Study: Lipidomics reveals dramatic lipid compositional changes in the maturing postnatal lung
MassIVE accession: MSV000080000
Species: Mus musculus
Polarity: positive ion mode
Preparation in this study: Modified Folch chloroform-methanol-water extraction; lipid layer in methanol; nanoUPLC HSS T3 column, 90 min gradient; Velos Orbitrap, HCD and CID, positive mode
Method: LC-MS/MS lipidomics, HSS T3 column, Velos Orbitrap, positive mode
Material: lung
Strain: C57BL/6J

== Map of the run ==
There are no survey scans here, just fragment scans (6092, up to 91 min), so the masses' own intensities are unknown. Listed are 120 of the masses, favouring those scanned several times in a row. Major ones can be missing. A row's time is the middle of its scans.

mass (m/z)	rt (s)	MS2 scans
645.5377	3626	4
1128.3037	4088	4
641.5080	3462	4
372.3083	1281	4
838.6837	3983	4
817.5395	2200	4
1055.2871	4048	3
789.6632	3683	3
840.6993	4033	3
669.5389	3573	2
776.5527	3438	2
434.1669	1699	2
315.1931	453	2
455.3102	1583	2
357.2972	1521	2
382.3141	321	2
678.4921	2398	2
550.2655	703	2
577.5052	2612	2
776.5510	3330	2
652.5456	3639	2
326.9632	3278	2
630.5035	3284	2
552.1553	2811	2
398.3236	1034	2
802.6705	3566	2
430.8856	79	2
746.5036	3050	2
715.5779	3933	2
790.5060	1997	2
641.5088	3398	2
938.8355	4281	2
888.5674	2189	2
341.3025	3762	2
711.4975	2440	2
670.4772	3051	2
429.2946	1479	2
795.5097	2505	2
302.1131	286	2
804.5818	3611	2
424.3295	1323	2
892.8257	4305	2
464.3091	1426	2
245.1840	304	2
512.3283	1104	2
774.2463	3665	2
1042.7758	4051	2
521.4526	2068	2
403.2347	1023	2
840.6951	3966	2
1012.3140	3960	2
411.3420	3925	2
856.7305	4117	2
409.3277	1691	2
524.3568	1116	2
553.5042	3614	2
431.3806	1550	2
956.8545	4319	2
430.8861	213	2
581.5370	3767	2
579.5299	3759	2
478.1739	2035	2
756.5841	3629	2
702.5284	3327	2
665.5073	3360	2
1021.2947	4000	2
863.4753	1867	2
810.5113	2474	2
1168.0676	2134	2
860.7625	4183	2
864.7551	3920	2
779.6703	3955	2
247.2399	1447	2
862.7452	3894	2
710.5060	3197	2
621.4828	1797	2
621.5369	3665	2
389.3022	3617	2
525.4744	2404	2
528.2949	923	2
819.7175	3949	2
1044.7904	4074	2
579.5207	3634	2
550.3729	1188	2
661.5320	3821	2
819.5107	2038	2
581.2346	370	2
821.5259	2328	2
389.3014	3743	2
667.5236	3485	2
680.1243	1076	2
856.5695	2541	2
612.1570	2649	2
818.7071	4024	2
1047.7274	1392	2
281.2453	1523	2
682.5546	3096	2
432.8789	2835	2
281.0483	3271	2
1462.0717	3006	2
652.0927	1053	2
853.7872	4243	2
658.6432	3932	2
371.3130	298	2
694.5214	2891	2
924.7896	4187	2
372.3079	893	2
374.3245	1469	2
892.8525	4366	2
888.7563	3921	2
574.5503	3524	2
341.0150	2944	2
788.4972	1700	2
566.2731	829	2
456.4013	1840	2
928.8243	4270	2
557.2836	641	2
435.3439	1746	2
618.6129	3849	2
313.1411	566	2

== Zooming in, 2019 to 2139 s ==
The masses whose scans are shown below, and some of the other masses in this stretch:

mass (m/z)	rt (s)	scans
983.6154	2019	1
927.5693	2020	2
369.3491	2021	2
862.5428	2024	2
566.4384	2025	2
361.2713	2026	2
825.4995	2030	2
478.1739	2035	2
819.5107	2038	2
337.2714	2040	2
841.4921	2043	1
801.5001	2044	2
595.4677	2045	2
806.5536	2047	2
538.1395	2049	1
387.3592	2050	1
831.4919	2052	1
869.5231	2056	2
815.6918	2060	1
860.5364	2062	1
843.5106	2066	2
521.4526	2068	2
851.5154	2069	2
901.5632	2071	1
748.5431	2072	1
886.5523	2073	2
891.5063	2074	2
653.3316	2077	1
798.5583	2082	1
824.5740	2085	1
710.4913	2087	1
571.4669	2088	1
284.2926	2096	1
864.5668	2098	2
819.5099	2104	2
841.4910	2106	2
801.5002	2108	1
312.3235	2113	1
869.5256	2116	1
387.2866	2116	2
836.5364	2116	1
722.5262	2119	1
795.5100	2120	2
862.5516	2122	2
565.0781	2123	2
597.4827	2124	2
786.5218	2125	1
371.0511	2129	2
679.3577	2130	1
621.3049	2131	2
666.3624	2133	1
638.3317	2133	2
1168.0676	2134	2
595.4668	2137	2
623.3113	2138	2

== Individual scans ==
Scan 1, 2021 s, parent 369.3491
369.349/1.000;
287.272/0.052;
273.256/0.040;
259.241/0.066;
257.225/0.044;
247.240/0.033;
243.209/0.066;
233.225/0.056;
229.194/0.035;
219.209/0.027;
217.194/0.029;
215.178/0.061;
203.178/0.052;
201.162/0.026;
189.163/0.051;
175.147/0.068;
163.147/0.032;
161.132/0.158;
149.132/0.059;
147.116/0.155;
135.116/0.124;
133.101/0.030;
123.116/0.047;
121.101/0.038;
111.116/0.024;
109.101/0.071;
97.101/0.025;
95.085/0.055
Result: Composition C27H45+; not identified further. Estimated probability 1.00. Class: Steroids and steroid derivatives.
Peaks: m/z 369.349 precursor | m/z 287.272 C21H35+ (C6H10 lost) | m/z 273.256 C20H33+ (C7H12 lost) | m/z 259.241 C19H31+ | m/z 257.225 C19H29+ | m/z 247.240 C18H31+ | m/z 243.209 C18H27+ | m/z 233.225 C17H29+ | m/z 229.194 C17H25+ | m/z 219.209 C16H27+ | m/z 217.194 C16H25+ | m/z 215.178 C16H23+ | m/z 203.178 C15H23+ | m/z 201.162 C15H21+ | m/z 189.163 C14H21+ | m/z 175.147 C13H19+ | m/z 163.147 C12H19+ | m/z 161.132 C12H17+ | m/z 149.132 C11H17+ | m/z 147.116 C11H15+ | m/z 135.116 C10H15+ | m/z 133.101 C10H13+ | m/z 123.116 C9H15+ | m/z 121.101 C9H13+ | m/z 111.116 C8H15+ | m/z 109.101 C8H13+ | m/z 97.101 C7H13+ | m/z 95.085 C7H11+

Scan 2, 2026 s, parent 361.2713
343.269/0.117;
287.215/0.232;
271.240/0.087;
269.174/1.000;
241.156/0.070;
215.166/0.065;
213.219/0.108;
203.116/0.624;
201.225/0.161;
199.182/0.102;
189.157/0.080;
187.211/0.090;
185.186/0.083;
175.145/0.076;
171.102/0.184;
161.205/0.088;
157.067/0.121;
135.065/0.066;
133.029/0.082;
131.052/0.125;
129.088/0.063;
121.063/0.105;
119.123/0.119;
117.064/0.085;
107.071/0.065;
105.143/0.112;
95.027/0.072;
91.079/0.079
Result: Composition C23H37O3+; not identified further. A better scan would help confirm this. Some main peaks are unassigned, so the spectrum may be mixed.

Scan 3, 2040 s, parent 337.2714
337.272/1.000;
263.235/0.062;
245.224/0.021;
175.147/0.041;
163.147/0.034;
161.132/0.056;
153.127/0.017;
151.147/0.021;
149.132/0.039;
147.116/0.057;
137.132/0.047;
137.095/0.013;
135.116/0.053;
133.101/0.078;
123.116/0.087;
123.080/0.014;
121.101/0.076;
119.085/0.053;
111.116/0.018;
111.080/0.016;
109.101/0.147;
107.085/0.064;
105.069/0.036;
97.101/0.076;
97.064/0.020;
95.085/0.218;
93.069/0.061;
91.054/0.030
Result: Composition C21H37O3+; not identified further. Estimated probability 1.00.
Peaks: m/z 337.272 precursor | m/z 263.235 C18H31O+ (C3H6O2 lost) | m/z 245.224 C18H29+ (C3H8O3 lost) | m/z 175.147 C13H19+ | m/z 163.147 C12H19+ | m/z 161.132 C12H17+ | m/z 153.127 C10H17O+ | m/z 151.147 C11H19+ | m/z 149.132 C11H17+ | m/z 147.116 C11H15+ | m/z 137.132 C10H17+ | m/z 137.095 C9H13O+ | m/z 135.116 C10H15+ | m/z 133.101 C10H13+ | m/z 123.116 C9H15+ | m/z 123.080 C8H11O+ | m/z 121.101 C9H13+ | m/z 119.085 C9H11+ | m/z 111.116 C8H15+ | m/z 111.080 C7H11O+ | m/z 109.101 C8H13+ | m/z 107.085 C8H11+ | m/z 105.069 C8H9+ | m/z 97.101 C7H13+ | m/z 97.064 C6H9O+ | m/z 95.085 C7H11+ | m/z 93.069 C7H9+ | m/z 91.054 C7H7+

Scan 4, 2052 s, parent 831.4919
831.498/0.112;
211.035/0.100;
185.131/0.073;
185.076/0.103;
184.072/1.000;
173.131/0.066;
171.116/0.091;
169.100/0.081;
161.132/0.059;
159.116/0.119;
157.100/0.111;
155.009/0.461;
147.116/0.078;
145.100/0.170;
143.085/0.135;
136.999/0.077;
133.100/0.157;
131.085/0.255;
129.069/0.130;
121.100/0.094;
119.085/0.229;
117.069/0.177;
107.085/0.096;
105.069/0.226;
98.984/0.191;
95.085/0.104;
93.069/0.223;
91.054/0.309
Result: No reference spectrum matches. Formula: undetermined. Low-mass fragments fit 173.131 C13H17+, 171.116 C13H15+, 169.100 C13H13+, 161.132 C12H17+, 159.116 C12H15+, 157.100 C12H13+, 147.116 C11H15+, 145.100 C11H13+, 143.085 C11H11+, 133.100 C10H13+, 131.085 C10H11+, 129.069 C10H9+, 121.100 C9H13+, 119.085 C9H11+, 117.069 C9H9+, 107.085 C8H11+, 105.069 C8H9+, 95.085 C7H11+, 93.069 C7H9+, 91.054 C7H7+.

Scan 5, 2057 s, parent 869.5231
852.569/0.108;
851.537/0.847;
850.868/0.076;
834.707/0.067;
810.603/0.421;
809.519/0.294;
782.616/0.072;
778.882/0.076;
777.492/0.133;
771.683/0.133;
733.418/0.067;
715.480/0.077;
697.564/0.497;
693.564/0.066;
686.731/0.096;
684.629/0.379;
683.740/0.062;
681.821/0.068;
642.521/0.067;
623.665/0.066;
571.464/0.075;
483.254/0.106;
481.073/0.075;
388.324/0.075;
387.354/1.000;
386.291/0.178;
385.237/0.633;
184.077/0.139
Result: Tentative composition C50H78O10P+. Another ion of the same compound would help confirm this. Some main peaks are unassigned, so the spectrum may be mixed.

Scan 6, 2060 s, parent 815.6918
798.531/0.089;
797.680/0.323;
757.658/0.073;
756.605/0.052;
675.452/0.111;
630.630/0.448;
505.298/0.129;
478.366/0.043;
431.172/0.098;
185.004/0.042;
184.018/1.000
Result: Tentative composition C47H96N2O6P+.

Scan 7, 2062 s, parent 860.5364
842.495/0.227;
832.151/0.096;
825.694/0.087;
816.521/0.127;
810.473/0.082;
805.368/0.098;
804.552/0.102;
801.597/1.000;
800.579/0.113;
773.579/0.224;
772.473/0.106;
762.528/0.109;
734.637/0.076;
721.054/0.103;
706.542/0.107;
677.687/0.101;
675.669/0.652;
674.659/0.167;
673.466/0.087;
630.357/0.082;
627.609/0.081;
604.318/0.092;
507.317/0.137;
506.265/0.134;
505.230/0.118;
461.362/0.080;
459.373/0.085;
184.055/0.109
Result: Tentative composition C48H79NO10P+. Another ion of the same compound would help confirm this. Some main peaks are unassigned, so the spectrum may be mixed.

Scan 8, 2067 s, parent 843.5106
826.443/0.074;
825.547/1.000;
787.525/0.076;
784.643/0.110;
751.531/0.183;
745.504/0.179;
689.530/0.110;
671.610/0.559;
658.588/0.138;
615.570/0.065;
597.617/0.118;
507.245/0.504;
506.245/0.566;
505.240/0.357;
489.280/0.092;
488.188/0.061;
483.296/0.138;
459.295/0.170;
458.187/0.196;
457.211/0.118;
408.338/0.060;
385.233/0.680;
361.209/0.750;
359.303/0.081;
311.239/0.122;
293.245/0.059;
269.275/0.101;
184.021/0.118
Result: Tentative composition C48H76O10P+. Another ion of the same compound would help confirm this.

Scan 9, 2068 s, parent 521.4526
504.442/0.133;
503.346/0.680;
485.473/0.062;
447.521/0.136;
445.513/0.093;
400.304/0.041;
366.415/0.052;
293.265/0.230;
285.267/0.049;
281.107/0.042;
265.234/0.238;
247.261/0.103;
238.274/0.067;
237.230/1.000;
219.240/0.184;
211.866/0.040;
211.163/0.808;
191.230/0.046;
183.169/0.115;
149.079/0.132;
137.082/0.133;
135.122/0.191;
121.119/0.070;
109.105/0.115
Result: Composition C33H61O4+; not identified further. A better scan would help confirm this. Some main peaks are unassigned, so the spectrum may be mixed.

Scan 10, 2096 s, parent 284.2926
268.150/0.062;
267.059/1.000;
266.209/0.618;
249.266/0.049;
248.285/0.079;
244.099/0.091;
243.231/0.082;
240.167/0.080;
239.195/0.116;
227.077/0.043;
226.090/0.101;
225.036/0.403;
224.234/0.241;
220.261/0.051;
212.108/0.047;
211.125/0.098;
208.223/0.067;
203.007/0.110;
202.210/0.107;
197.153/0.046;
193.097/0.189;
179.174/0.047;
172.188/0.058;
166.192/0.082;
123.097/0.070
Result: Tentative composition C18H38NO+. Some main peaks are unassigned, so the spectrum may be mixed.

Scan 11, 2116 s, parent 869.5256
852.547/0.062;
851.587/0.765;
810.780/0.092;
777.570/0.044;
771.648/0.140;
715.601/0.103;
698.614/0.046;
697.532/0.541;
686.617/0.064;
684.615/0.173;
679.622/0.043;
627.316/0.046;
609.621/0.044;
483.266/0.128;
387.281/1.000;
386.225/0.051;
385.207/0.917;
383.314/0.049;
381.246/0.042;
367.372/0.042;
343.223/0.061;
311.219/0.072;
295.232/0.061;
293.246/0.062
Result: Tentative composition C50H78O10P+. Another ion of the same compound would help confirm this.

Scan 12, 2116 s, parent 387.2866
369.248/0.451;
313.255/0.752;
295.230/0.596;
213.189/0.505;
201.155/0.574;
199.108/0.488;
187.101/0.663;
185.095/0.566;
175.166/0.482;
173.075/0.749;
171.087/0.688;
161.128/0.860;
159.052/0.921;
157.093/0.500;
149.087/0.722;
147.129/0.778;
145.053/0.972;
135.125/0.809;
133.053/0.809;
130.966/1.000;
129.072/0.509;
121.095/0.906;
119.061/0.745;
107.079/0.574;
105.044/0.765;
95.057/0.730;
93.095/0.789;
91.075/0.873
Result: Composition C25H39O3+; not identified further. A better scan would help confirm this. Some main peaks are unassigned, so the spectrum may be mixed.

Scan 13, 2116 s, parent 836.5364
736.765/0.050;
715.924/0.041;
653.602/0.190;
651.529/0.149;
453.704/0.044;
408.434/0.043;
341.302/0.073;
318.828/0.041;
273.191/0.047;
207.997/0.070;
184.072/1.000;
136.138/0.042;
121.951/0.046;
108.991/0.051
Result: Tentative composition C46H79NO10P+. Another ion of the same compound would help confirm this. Estimated probability 0.68.
Peaks: m/z 184.072 C5H15NO4P+

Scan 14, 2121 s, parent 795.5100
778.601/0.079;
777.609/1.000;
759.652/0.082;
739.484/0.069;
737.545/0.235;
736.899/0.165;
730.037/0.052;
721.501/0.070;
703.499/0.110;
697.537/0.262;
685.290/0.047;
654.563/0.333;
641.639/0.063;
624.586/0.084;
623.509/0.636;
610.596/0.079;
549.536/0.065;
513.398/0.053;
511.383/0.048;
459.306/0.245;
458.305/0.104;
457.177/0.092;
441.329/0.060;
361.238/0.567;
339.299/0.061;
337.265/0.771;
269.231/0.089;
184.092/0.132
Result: Tentative composition C44H76O10P+.

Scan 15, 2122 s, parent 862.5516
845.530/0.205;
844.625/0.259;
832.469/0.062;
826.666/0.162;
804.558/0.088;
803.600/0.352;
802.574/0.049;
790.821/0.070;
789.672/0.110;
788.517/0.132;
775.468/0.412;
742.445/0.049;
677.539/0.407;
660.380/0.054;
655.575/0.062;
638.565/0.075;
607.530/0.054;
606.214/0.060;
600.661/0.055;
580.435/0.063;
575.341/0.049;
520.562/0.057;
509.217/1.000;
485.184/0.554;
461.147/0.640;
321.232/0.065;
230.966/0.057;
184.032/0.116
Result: Tentative composition C48H81NO10P+. Estimated probability 0.53.
Peaks: m/z 845.530 C48H78O10P+ (NH3 lost) | m/z 788.517 C45H75NO8P+ (C3H6O2 lost) | m/z 660.380 C33H59NO10P+ | m/z 655.575 C47H75O+ | m/z 638.565 C46H72N+ | m/z 580.435 C37H58NO4+ | m/z 509.217 C25H36NO8P+• | m/z 461.147 C27H26O5P+

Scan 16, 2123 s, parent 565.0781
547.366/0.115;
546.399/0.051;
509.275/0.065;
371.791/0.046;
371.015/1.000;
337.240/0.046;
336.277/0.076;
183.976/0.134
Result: Tentatively dTDP-D-glucose, Cc1cn(C2CC(O)C(COP(=O)(O)OP(=O)(O)OC3OC(CO)C(O)C(O)C3O)O2)c(=O)[nH]c1=O or a related isomer (C16H26N2O16P2, [M+H]+). Estimated probability 0.55.
Ranked candidates for C16H26N2O16P2 [M+H]+: dTDP-D-glucose, Cc1cn(C2CC(O)C(COP(=O)(O)OP(=O)(O)OC3OC(CO)C(O)C(O)C3O)O2)c(=O)[nH]c1=O, p=0.33 | none of these, p=0.67
Peaks: m/z 371.015 C14H12O10P+

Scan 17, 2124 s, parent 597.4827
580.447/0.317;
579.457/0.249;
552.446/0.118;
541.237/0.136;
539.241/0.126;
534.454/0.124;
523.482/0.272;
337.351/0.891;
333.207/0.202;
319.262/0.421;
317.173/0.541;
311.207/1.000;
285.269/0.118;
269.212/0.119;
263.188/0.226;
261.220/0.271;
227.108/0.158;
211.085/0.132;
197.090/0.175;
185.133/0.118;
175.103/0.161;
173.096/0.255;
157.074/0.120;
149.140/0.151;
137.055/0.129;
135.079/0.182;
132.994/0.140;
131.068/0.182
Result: Tentative composition C39H65O4+. Some main peaks are unassigned, so the spectrum may be mixed.

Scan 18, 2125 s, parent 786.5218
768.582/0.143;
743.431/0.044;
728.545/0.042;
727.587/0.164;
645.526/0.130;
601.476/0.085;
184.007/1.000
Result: Tentative composition C42H77NO10P+.

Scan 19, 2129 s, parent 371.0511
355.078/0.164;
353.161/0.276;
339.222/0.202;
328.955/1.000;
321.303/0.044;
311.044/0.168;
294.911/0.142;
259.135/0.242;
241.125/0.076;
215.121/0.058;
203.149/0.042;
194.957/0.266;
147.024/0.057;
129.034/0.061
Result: Reads as metal adduct ion. A better scan would help confirm this. Estimated probability 0.76.

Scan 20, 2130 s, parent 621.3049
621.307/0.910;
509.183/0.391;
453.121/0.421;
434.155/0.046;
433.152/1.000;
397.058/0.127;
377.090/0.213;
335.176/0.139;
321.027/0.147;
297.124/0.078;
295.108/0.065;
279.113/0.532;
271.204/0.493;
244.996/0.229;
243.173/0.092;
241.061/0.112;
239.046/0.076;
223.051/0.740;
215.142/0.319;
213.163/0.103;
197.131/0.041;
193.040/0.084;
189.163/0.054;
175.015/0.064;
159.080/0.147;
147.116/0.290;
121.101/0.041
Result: Ion C33H51O7P2+, likely [M+H]+ of C33H50O7P2; structure open. Estimated probability 0.95. Class: Benzene and substituted derivatives.
Peaks: m/z 621.307 precursor | m/z 509.183 C25H35O7P2+ | m/z 453.121 C21H27O7P2+ | m/z 433.152 C19H31O7P2+ | m/z 397.058 C17H19O7P2+ | m/z 377.090 C15H23O7P2+ | m/z 335.176 C19H28O3P+ | m/z 321.027 C11H15O7P2+ | m/z 297.124 C15H22O4P+ | m/z 295.108 C15H20O4P+ | m/z 279.113 C15H20O3P+ | m/z 271.204 C19H27O+ | m/z 244.996 C5H11O7P2+ | m/z 243.173 C17H23O+ | m/z 241.061 C11H14O4P+ | m/z 239.046 C11H12O4P+ | m/z 223.051 C11H12O3P+ | m/z 215.142 C15H19O+ | m/z 213.163 C16H21+ | m/z 197.131 C15H17+ | m/z 189.163 C14H21+ | m/z 175.015 C6H8O4P+ | m/z 159.080 C11H11O+ | m/z 147.116 C11H15+ | m/z 121.101 C9H13+

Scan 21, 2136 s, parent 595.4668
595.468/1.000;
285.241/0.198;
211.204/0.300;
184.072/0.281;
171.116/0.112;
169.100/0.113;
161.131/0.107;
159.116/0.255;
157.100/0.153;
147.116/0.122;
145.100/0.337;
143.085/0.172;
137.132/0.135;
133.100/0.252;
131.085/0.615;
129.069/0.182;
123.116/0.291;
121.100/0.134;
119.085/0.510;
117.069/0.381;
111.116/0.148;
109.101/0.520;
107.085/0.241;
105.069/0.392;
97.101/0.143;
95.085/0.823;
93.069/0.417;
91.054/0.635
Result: Precursor ion composition C39H63O4+; no structure assigned.
Peaks: m/z 595.468 precursor | m/z 285.241 C17H33O3+ | m/z 211.204 C14H27O+ | m/z 171.116 C13H15+ | m/z 169.100 C13H13+ | m/z 161.131 C12H17+ | m/z 159.116 C12H15+ | m/z 157.100 C12H13+ | m/z 147.116 C11H15+ | m/z 145.100 C11H13+ | m/z 143.085 C11H11+ | m/z 137.132 C10H17+ | m/z 133.100 C10H13+ | m/z 131.085 C10H11+ | m/z 129.069 C10H9+ | m/z 123.116 C9H15+ | m/z 121.100 C9H13+ | m/z 119.085 C9H11+ | m/z 117.069 C9H9+ | m/z 111.116 C8H15+ | m/z 109.101 C8H13+ | m/z 107.085 C8H11+ | m/z 105.069 C8H9+ | m/z 97.101 C7H13+ | m/z 95.085 C7H11+ | m/z 93.069 C7H9+ | m/z 91.054 C7H7+

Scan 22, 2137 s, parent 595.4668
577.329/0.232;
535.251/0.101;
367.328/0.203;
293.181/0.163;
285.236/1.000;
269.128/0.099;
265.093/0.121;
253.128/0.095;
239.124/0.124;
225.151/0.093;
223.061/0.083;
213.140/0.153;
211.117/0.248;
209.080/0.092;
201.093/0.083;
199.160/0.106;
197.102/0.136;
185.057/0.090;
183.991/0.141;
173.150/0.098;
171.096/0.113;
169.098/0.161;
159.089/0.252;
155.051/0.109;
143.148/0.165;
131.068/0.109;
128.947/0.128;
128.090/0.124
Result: Composition C39H63O4+; not identified further. A better scan would help confirm this. Some main peaks are unassigned, so the spectrum may be mixed.

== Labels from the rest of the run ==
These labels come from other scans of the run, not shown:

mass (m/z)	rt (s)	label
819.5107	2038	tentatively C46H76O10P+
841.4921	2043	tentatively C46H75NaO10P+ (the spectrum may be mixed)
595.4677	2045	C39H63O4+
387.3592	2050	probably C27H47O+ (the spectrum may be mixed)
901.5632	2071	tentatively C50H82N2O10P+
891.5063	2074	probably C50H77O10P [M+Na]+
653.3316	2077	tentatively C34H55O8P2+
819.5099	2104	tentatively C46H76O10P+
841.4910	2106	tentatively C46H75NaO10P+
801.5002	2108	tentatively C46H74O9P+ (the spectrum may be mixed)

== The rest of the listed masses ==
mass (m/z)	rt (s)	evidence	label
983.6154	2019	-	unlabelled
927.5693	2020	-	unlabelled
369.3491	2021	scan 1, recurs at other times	C27H45+ (perhaps background, or a peak's tail)
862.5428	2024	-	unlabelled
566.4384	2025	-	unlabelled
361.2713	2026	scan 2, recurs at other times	probably C23H37O3+ (the spectrum may be mixed) (perhaps background, or a peak's tail)
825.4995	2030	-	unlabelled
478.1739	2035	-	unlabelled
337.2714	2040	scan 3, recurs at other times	C21H37O3+ (perhaps background, or a peak's tail)
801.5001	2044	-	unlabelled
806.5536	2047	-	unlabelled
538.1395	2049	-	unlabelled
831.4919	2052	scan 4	unlabelled
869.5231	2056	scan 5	tentatively C50H78O10P+ (the spectrum may be mixed)
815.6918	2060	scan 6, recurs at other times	tentatively C47H96N2O6P+ (perhaps background, or a peak's tail)
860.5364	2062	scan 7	tentatively C48H79NO10P+ (the spectrum may be mixed)
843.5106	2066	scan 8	tentatively C48H76O10P+
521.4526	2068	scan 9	probably C33H61O4+ (the spectrum may be mixed)
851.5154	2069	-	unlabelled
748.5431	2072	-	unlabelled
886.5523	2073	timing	probably [M+NH4]+ of the molecule that gives 891.5063 (C50H77O10P)
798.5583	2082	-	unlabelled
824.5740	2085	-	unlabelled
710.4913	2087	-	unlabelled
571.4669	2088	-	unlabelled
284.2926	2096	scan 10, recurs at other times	tentatively C18H38NO+ (the spectrum may be mixed) (perhaps background, or a peak's tail)
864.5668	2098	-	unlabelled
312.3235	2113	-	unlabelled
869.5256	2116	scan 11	tentatively C50H78O10P+
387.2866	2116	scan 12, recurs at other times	probably C25H39O3+ (the spectrum may be mixed) (perhaps background, or a peak's tail)
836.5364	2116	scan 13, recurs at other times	tentatively C46H79NO10P+ (perhaps background, or a peak's tail)
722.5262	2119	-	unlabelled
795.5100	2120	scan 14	tentatively C44H76O10P+
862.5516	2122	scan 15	tentatively C48H81NO10P+
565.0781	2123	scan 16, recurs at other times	tentatively dTDP-D-glucose or an isomer, C16H26N2O16P2 [M+H]+ (perhaps background, or a peak's tail)
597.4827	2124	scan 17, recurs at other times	tentatively C39H65O4+ (the spectrum may be mixed) (perhaps background, or a peak's tail)
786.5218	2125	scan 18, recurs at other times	tentatively C42H77NO10P+ (perhaps background, or a peak's tail)
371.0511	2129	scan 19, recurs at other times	probably a metal adduct ion (perhaps background, or a peak's tail)
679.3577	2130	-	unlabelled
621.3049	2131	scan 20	probably C33H50O7P2 [M+H]+
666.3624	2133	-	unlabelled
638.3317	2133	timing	probably [M+NH4]+ of the molecule that gives 621.3049 (C33H50O7P2)
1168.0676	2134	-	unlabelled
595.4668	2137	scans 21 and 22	C39H63O4+
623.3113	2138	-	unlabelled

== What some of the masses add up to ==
- At 2074 s, 2 masses probably come from one molecule, C50H77O10P: 891.5063 [M+Na]+ and 886.5523 [M+NH4]+.
- At 2131 s, 2 masses probably come from one molecule, C33H50O7P2: 621.3049 [M+H]+ and 638.3317 [M+NH4]+.